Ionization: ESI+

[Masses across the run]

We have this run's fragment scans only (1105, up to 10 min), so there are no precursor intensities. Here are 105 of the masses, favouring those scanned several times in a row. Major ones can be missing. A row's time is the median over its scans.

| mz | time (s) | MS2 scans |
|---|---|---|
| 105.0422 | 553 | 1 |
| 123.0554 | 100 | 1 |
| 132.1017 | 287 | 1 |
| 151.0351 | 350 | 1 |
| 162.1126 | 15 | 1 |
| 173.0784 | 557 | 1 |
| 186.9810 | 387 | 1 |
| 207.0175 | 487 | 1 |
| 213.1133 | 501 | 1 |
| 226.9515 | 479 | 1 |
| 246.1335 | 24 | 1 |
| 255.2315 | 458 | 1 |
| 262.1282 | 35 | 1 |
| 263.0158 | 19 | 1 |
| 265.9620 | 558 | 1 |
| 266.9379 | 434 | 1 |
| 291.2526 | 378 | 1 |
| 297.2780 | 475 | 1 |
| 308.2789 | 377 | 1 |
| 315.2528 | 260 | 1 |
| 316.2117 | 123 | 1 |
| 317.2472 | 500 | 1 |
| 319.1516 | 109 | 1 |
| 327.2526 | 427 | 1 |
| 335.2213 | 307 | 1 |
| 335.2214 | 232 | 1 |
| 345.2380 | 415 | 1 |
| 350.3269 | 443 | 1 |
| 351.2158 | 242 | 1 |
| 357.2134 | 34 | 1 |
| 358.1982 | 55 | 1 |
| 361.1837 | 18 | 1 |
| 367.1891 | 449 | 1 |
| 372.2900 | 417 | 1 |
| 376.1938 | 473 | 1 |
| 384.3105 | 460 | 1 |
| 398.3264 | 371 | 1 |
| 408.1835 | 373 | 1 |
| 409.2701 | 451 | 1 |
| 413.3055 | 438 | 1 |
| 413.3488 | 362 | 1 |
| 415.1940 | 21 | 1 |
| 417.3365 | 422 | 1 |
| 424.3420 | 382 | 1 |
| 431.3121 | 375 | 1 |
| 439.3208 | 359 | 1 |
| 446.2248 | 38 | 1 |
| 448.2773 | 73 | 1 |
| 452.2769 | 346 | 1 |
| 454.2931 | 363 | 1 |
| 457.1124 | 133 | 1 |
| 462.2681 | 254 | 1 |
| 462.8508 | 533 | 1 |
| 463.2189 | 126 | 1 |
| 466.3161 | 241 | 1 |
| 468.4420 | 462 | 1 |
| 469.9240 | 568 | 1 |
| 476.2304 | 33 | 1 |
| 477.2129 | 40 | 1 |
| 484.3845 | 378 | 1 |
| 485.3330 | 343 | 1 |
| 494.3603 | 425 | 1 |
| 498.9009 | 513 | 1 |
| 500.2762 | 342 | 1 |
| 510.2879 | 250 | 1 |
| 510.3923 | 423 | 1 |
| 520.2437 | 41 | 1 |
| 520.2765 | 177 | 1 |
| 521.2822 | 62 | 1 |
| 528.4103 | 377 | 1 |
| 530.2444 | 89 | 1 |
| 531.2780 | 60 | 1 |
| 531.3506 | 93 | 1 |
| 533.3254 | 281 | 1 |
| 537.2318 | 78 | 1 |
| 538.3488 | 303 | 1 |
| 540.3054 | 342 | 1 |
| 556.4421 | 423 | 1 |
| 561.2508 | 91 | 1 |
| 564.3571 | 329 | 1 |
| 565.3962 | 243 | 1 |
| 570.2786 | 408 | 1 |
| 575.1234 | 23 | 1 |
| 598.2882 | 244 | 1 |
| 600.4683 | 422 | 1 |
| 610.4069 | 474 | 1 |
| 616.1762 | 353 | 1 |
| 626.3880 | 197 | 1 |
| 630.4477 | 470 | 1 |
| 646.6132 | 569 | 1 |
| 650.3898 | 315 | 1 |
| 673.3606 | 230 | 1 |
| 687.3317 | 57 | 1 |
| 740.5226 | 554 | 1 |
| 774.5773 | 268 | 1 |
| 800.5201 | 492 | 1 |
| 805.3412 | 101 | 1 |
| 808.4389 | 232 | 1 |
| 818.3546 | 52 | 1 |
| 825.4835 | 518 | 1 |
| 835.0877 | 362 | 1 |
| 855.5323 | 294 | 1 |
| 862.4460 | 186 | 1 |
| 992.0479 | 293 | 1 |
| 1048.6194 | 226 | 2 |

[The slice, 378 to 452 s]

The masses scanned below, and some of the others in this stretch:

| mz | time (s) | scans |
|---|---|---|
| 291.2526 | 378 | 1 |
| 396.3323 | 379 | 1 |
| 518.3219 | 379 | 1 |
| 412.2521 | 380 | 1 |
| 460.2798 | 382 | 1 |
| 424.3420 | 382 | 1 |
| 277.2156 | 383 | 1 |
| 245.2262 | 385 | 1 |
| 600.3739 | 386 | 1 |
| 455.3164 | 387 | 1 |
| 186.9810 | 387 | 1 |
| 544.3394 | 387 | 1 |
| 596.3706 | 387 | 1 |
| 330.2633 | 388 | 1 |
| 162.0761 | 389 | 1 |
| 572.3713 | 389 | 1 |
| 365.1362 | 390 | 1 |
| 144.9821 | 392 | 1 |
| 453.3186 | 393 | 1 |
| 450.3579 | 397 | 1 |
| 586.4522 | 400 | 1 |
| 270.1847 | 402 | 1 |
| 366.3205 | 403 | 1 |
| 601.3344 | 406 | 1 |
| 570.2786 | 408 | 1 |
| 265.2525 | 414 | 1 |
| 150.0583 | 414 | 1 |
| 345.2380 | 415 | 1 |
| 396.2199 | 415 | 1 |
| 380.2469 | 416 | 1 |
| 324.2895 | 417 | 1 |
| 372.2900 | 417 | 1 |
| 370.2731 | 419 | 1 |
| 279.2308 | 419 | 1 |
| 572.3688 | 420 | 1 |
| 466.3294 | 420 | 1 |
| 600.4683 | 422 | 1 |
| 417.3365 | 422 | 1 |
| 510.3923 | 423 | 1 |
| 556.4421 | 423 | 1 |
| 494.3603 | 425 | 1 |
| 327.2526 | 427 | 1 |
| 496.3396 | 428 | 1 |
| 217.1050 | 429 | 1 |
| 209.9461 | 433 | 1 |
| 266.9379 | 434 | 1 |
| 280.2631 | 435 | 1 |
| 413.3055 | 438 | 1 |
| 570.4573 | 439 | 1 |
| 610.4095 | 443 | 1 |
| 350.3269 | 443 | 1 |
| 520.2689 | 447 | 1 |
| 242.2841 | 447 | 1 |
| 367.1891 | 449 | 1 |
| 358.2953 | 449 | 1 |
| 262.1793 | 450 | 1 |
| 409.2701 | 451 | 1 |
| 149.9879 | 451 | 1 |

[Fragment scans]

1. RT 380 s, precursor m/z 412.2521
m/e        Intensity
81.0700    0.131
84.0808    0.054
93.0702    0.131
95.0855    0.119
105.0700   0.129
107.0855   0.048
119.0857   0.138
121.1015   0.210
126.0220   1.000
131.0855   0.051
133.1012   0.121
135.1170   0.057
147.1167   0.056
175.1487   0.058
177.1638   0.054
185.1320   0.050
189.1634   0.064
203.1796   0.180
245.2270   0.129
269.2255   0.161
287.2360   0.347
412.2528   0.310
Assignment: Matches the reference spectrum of FA 20:4 amide of taurine: C22H37NO4S, ion [M+H]+. Class: N-acyl amide.
Peaks: 81.0700 = C6H9+ | 93.0702 = C7H9+ | 95.0855 = C7H11+ | 105.0700 = C8H9+ | 107.0855 = C8H11+ | 119.0857 = C9H11+ | 121.1015 = C9H13+ | 126.0220 = C2H8NO3S+ | 131.0855 = C10H11+ | 133.1012 = C10H13+ | 135.1170 = C10H15+ | 147.1167 = C11H15+ | 175.1487 = C13H19+ | 177.1638 = C13H21+ | 185.1320 = C14H17+ | 189.1634 = C14H21+ | 203.1796 = C15H23+ | 245.2270 = C18H29+ | 269.2255 = C20H29+ | 287.2360 = C20H31O+ | 412.2528 = C22H38NO4S+ (precursor)

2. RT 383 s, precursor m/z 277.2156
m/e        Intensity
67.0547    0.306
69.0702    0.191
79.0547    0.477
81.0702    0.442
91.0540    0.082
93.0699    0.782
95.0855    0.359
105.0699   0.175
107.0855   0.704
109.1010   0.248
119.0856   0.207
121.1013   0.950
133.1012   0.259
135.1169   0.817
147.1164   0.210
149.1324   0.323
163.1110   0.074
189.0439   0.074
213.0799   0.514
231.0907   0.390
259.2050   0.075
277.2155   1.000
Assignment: The ion is C18H29O2+. Estimated probability 1.00. Class: Fatty Acyls.
Peaks: 67.0547 = C5H7+ | 69.0702 = C5H9+ | 79.0547 = C6H7+ | 81.0702 = C6H9+ | 91.0540 = C7H7+ | 93.0699 = C7H9+ | 95.0855 = C7H11+ | 105.0699 = C8H9+ | 107.0855 = C8H11+ | 109.1010 = C8H13+ | 119.0856 = C9H11+ | 121.1013 = C9H13+ | 133.1012 = C10H13+ | 135.1169 = C10H15+ | 147.1164 = C11H15+ | 149.1324 = C11H17+ | 163.1110 = C11H15O+ | 259.2050 = C18H27O+ (loss of H2O) | 277.2155 = C18H29O2+ (precursor)

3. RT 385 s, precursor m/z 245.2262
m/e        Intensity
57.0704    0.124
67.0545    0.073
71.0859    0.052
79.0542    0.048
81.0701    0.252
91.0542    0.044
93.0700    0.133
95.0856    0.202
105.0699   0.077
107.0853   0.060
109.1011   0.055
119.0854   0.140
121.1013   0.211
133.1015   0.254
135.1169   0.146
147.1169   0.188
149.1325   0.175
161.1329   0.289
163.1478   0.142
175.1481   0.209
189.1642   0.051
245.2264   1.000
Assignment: Level 4: C18H29+.
Peaks: 57.0704 = C4H9+ | 67.0545 = C5H7+ | 71.0859 = C5H11+ | 79.0542 = C6H7+ | 81.0701 = C6H9+ | 91.0542 = C7H7+ | 93.0700 = C7H9+ | 95.0856 = C7H11+ | 105.0699 = C8H9+ | 107.0853 = C8H11+ | 109.1011 = C8H13+ | 119.0854 = C9H11+ | 121.1013 = C9H13+ | 133.1015 = C10H13+ | 135.1169 = C10H15+ | 147.1169 = C11H15+ (loss of C7H14) | 149.1325 = C11H17+ (loss of C7H12) | 161.1329 = C12H17+ (loss of C6H12) | 163.1478 = C12H19+ (loss of C6H10) | 175.1481 = C13H19+ (loss of C5H10) | 189.1642 = C14H21+ (loss of C4H8) | 245.2264 = C18H29+ (precursor)

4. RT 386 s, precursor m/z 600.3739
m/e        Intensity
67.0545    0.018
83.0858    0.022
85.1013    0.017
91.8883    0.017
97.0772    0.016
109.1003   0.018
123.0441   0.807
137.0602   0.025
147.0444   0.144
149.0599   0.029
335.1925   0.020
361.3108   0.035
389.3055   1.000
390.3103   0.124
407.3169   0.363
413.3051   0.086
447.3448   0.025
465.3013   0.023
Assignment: Likely formula C31H50O10 ([M+NH4]+, ion C31H54NO10+). Estimated probability 0.95.
Peaks: 123.0441 = C7H7O2+ | 147.0444 = C9H7O2+ | 389.3055 = C25H41O3+ | 407.3169 = C25H43O4+

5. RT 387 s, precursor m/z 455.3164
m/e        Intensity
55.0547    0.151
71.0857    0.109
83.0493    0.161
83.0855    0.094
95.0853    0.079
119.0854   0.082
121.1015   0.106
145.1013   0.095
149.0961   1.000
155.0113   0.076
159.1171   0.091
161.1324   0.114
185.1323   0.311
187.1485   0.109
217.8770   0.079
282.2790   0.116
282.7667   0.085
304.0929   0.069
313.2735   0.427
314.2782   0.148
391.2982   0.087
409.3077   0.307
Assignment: The ion is C29H43O4+. Estimated probability 0.98.
Peaks: 55.0547 = C4H7+ | 71.0857 = C5H11+ | 83.0493 = C5H7O+ | 83.0855 = C6H11+ | 95.0853 = C7H11+ | 119.0854 = C9H11+ | 121.1015 = C9H13+ | 145.1013 = C11H13+ | 149.0961 = C10H13O+ | 159.1171 = C12H15+ | 161.1324 = C12H17+ | 185.1323 = C14H17+ | 187.1485 = C14H19+ | 313.2735 = C19H37O3+ | 391.2982 = C28H39O+ (loss of CH2O2 + H2O)
Chance of each structure for C29H42O4 [M+H]+: CC1(C)CCC2(C(=O)O)CCC3C(=CC(=O)C4C3(C)CCC3C(C)(C)C(=O)CCC34C)C2C1, p=0.11 | CC1C(=O)CCC2(C)C3=CC(=O)C4C5CC(C)(C)CCC5(C(=O)O)CCC4(C)C3(C)CCC12, p=0.05 | C=C1CCC2(C(=O)O)CCC3(C)C(=CCC4C5(C)CCC(O)C(C)(C=O)C5CCC43C)C2C1, p=0.03 | something else, p=0.81

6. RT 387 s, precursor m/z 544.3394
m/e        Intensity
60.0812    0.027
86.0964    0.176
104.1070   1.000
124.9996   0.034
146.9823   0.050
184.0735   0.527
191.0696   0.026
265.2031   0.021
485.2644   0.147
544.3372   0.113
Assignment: A weak lead: LPC 20:4, C28H50NO7P, [M+H]+. Estimated probability 0.61.
Peaks: 86.0964 = C5H12N+ | 104.1070 = C5H14NO+ | 184.0735 = C5H15NO4P+ | 485.2644 = C25H42O7P+ (loss of C3H9N) | 544.3372 = C28H51NO7P+ (precursor)

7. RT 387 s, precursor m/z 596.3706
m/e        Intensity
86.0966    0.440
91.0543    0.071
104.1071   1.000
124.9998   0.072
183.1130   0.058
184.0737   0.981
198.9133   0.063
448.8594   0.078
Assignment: Fragments are those of a lysophosphatidylcholine. Mass fits LPC 24:6, C32H54NO7P, as [M+H]+.
Peaks: 86.0966 = C5H12N+ | 91.0543 = C7H7+ | 104.1071 = C5H14NO+ | 124.9998 = C2H6O4P+ | 184.0737 = C5H15NO4P+

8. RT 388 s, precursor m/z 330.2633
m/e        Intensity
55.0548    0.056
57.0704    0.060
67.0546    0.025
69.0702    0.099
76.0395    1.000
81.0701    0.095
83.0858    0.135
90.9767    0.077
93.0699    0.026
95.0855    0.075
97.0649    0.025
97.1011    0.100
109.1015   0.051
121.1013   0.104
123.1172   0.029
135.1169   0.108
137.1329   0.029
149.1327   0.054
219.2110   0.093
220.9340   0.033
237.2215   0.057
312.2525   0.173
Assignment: Level 2: 3-hydroxyhexadecanoyl glycine | C18H35NO4 | [M+H]+ | CCCCCCCCCCCCCC(O)CC(=O)NCC(=O)O Chain, branch and double-bond positions are not determined. Class: Carboxylic acids and derivatives.
Peaks: 55.0548 = C4H7+ | 57.0704 = C4H9+ | 67.0546 = C5H7+ | 69.0702 = C5H9+ | 76.0395 = C2H6NO2+ | 81.0701 = C6H9+ | 83.0858 = C6H11+ | 93.0699 = C7H9+ | 95.0855 = C7H11+ | 97.0649 = C6H9O+ | 97.1011 = C7H13+ | 109.1015 = C8H13+ | 121.1013 = C9H13+ | 123.1172 = C9H15+ | 135.1169 = C10H15+ | 137.1329 = C10H17+ | 149.1327 = C11H17+ | 219.2110 = C16H27+ | 237.2215 = C16H29O+ (loss of C2H7NO3) | 312.2525 = C18H34NO3+ (loss of H2O)

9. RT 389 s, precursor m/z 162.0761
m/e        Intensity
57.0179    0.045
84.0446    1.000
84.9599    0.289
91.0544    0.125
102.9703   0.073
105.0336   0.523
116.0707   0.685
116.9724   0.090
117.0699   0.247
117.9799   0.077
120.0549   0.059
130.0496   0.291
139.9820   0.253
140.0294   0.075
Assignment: Likely formula C6H11NO4 ([M+H]+, ion C6H12NO4+). Estimated probability 0.93. Class: Carboxylic acids and derivatives.
Peaks: 84.0446 = C4H6NO+ (loss of C2H6O3) | 116.0707 = C5H10NO2+ (loss of CH2O2) | 130.0496 = C5H8NO3+ (loss of CH4O)
Chance of each structure for C6H11NO4 [M+H]+: Glutamic acid gamma methyl ester, COC(=O)CCC(N)C(=O)O, p=0.34 | something else, p=0.66

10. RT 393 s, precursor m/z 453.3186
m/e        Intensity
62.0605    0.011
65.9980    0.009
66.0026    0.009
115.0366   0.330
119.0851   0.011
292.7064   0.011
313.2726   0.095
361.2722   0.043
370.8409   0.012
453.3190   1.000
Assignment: Likely formula C24H46O6 ([M+Na]+, ion C24H46NaO6+). Estimated probability 0.94.
Peaks: 115.0366 = C3H8NaO3+ | 313.2726 = C19H37O3+ | 361.2722 = C21H38NaO3+ (loss of C3H8O3) | 453.3190 = C24H46NaO6+ (precursor)

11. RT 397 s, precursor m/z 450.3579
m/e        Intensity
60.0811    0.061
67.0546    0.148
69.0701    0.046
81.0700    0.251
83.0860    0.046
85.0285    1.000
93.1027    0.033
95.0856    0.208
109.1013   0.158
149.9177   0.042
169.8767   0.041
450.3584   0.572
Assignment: The ion is C27H48NO4+. Estimated probability 1.00. Class: Fatty Acyls.
Peaks: 60.0811 = C3H10N+ | 67.0546 = C5H7+ | 69.0701 = C5H9+ | 81.0700 = C6H9+ | 83.0860 = C6H11+ | 85.0285 = C4H5O2+ | 95.0856 = C7H11+ | 109.1013 = C8H13+ | 450.3584 = C27H48NO4+ (precursor)

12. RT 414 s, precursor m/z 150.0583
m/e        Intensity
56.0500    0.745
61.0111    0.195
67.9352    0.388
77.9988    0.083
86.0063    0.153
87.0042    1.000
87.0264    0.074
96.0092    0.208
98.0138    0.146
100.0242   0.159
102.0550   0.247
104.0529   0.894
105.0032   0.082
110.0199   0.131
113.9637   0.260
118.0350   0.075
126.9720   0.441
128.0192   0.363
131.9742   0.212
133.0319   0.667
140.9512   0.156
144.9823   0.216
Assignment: C5H11NO2S, seen as [M+H]+; assigned to Methionine, CSCCC(N)C(=O)O. Some main peaks are unassigned, so the spectrum may be mixed.

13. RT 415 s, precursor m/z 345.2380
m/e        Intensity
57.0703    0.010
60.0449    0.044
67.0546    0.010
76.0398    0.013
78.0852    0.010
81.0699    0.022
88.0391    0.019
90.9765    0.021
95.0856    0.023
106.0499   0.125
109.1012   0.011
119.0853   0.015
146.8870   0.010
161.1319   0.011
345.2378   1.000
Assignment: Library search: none. Tentative formulas, best first: C17H33N2O5+ 0.88. Top candidate: [M+H]+ of C17H32N2O5. Under C17H33N2O5+: assigned product ions: 161.1319 C12H17+, 119.0853 C9H11+, 109.1012 C8H13+, 106.0499 C3H8NO3+, 95.0856 C7H11+, 88.0391 C3H6NO2+, 81.0699 C6H9+, 76.0398 C2H6NO2+, 67.0546 C5H7+, 60.0449 C2H6NO+, 57.0703 C4H9+.

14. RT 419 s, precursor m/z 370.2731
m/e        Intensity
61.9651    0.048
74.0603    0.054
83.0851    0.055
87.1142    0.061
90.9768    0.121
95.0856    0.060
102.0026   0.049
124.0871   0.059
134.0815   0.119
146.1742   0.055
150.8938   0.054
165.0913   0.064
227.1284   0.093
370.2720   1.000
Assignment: Ion formula probably C22H37NNaO2+. Another ion of the same compound would help confirm this.

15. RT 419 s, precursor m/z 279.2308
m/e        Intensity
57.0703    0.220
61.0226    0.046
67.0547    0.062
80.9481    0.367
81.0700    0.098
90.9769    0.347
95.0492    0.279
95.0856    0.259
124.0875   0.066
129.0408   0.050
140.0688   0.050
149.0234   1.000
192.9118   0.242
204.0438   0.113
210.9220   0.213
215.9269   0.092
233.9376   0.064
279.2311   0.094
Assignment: The ion is C18H31O2+. A better scan would help confirm this. Some main peaks are unassigned, so the spectrum may be mixed.

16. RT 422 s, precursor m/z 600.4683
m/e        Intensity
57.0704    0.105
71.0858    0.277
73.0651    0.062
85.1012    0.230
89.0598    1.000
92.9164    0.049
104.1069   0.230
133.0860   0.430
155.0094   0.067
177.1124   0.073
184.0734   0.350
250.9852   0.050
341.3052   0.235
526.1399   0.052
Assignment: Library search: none. Formula: undetermined. Fragments with one fitting formula: 133.0860 C6H13O3+, 104.1069 C5H14NO+, 89.0598 C4H9O2+, 85.1012 C6H13+, 73.0651 C4H9O+, 71.0858 C5H11+, 57.0704 C4H9+. Possible markers: 133.0860 (polyethylene glycol unit), 104.1069 (choline), 89.0598 (polyethylene glycol unit).

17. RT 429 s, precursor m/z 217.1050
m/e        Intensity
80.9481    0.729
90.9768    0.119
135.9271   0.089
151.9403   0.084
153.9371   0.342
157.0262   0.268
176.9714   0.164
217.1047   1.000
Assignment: Likely inorganic or metal-containing ion. Estimated probability 0.80.

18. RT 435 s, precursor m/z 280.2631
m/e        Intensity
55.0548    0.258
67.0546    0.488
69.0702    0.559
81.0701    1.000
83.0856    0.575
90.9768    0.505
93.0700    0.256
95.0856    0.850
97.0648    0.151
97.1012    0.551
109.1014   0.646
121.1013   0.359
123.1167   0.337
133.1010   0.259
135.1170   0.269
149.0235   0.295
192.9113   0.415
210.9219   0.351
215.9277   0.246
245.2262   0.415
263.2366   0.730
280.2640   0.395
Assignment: A weak lead: FA 18:2 amide, C18H33NO, [M+H]+. Estimated probability 0.65.
Peaks: 55.0548 = C4H7+ | 67.0546 = C5H7+ | 69.0702 = C5H9+ | 81.0701 = C6H9+ | 83.0856 = C6H11+ | 93.0700 = C7H9+ | 95.0856 = C7H11+ | 97.0648 = C6H9O+ | 97.1012 = C7H13+ | 109.1014 = C8H13+ | 121.1013 = C9H13+ | 123.1167 = C9H15+ | 133.1010 = C10H13+ | 135.1170 = C10H15+ | 245.2262 = C18H29+ (loss of H2O + NH3) | 263.2366 = C18H31O+ (loss of NH3) | 280.2640 = C18H34NO+ (precursor)

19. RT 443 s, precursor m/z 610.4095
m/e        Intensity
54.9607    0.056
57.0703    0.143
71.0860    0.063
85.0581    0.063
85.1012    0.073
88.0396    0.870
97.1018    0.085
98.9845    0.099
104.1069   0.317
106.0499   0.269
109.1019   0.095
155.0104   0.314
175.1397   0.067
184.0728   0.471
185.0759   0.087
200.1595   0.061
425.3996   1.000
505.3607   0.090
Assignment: A weak lead: LPS 24:0, C30H60NO9P, [M+H]+. Estimated probability 0.63.
Peaks: 57.0703 = C4H9+ | 71.0860 = C5H11+ | 85.1012 = C6H13+ | 88.0396 = C3H6NO2+ | 97.1018 = C7H13+ | 98.9845 = H4O4P+ | 104.1069 = C5H14NO+ | 106.0499 = C3H8NO3+ | 109.1019 = C8H13+ | 155.0104 = C3H8O5P+ | 184.0728 = C5H15NO4P+ | 425.3996 = C27H53O3+

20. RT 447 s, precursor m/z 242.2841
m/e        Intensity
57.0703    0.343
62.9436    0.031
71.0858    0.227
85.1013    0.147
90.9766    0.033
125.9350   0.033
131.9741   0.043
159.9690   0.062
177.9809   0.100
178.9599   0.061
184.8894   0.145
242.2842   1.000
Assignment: The ion is C16H36N+. Estimated probability 0.97. Class: Organonitrogen compounds. A better scan would help confirm this.
Peaks: 57.0703 = C4H9+ | 71.0858 = C5H11+ | 85.1013 = C6H13+ | 242.2842 = C16H36N+ (precursor)

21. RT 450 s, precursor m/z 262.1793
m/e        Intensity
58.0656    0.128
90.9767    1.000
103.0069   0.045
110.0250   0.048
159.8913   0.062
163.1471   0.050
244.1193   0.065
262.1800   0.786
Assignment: Likely inorganic or metal-containing ion. A better scan would help confirm this. Estimated probability 0.62.

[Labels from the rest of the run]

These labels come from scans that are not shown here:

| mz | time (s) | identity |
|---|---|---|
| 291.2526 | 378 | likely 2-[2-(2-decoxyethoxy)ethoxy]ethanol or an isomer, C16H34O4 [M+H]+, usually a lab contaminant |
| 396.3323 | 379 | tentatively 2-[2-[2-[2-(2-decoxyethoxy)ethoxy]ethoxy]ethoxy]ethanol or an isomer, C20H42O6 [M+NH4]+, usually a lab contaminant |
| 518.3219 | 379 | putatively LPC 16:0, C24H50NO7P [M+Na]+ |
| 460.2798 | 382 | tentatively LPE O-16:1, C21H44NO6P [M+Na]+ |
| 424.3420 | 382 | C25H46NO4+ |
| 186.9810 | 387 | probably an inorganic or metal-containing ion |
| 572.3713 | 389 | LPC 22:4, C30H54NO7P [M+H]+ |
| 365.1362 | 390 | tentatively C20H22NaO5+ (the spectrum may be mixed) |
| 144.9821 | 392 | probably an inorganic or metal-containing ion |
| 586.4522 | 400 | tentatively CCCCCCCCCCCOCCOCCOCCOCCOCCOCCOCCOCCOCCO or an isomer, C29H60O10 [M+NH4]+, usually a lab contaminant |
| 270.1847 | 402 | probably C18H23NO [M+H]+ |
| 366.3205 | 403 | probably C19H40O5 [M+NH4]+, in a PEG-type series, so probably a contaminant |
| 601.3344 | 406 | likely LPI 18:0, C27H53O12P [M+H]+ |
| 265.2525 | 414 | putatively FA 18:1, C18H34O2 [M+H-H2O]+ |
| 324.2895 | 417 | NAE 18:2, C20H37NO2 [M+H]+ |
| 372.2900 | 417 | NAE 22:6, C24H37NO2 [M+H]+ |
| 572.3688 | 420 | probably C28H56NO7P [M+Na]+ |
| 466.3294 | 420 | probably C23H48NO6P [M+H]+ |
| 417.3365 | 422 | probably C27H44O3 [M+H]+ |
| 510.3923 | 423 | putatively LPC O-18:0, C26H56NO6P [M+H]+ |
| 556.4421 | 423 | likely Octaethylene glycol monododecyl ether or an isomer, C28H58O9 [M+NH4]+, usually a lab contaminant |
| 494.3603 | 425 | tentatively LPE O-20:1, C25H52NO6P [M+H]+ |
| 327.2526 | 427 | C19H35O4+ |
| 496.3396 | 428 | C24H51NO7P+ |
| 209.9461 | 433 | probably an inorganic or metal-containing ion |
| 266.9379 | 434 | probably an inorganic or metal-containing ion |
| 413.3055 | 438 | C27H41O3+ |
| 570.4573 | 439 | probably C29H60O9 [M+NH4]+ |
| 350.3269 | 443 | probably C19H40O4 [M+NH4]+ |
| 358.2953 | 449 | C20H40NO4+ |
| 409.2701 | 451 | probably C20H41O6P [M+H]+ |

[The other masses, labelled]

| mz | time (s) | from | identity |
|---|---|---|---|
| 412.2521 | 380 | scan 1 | putatively FA 20:4 amide of taurine, C22H37NO4S [M+H]+ |
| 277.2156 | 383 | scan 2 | C18H29O2+ |
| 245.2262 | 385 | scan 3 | C18H29+ |
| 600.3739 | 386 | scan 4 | probably C31H50O10 [M+NH4]+ |
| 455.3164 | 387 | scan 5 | C29H43O4+ |
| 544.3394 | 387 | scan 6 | tentatively LPC 20:4, C28H50NO7P [M+H]+ |
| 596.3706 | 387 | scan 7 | LPC 24:6, C32H54NO7P [M+H]+ |
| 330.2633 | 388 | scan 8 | putatively 3-hydroxyhexadecanoyl glycine or an isomer, C18H35NO4 [M+H]+ |
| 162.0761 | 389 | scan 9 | probably C6H11NO4 [M+H]+ |
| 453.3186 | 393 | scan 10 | probably C24H46O6 [M+Na]+ |
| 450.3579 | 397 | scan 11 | C27H48NO4+ |
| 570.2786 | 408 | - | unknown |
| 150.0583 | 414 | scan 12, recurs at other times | likely Methionine, C5H11NO2S [M+H]+ (the spectrum may be mixed) (perhaps background, or a peak's tail) |
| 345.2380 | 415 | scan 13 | unknown |
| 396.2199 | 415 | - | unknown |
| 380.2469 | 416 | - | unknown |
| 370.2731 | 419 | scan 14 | tentatively C22H37NNaO2+ |
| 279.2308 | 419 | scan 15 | probably C18H31O2+ (the spectrum may be mixed) |
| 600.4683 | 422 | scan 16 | unknown |
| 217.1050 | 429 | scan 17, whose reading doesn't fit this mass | unknown |
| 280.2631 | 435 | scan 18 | tentatively FA 18:2 amide, C18H33NO [M+H]+ |
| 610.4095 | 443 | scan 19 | tentatively LPS 24:0, C30H60NO9P [M+H]+ |
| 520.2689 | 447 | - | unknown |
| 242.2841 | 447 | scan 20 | probably C16H36N+ |
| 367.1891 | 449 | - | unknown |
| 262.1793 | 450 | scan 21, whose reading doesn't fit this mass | unknown |
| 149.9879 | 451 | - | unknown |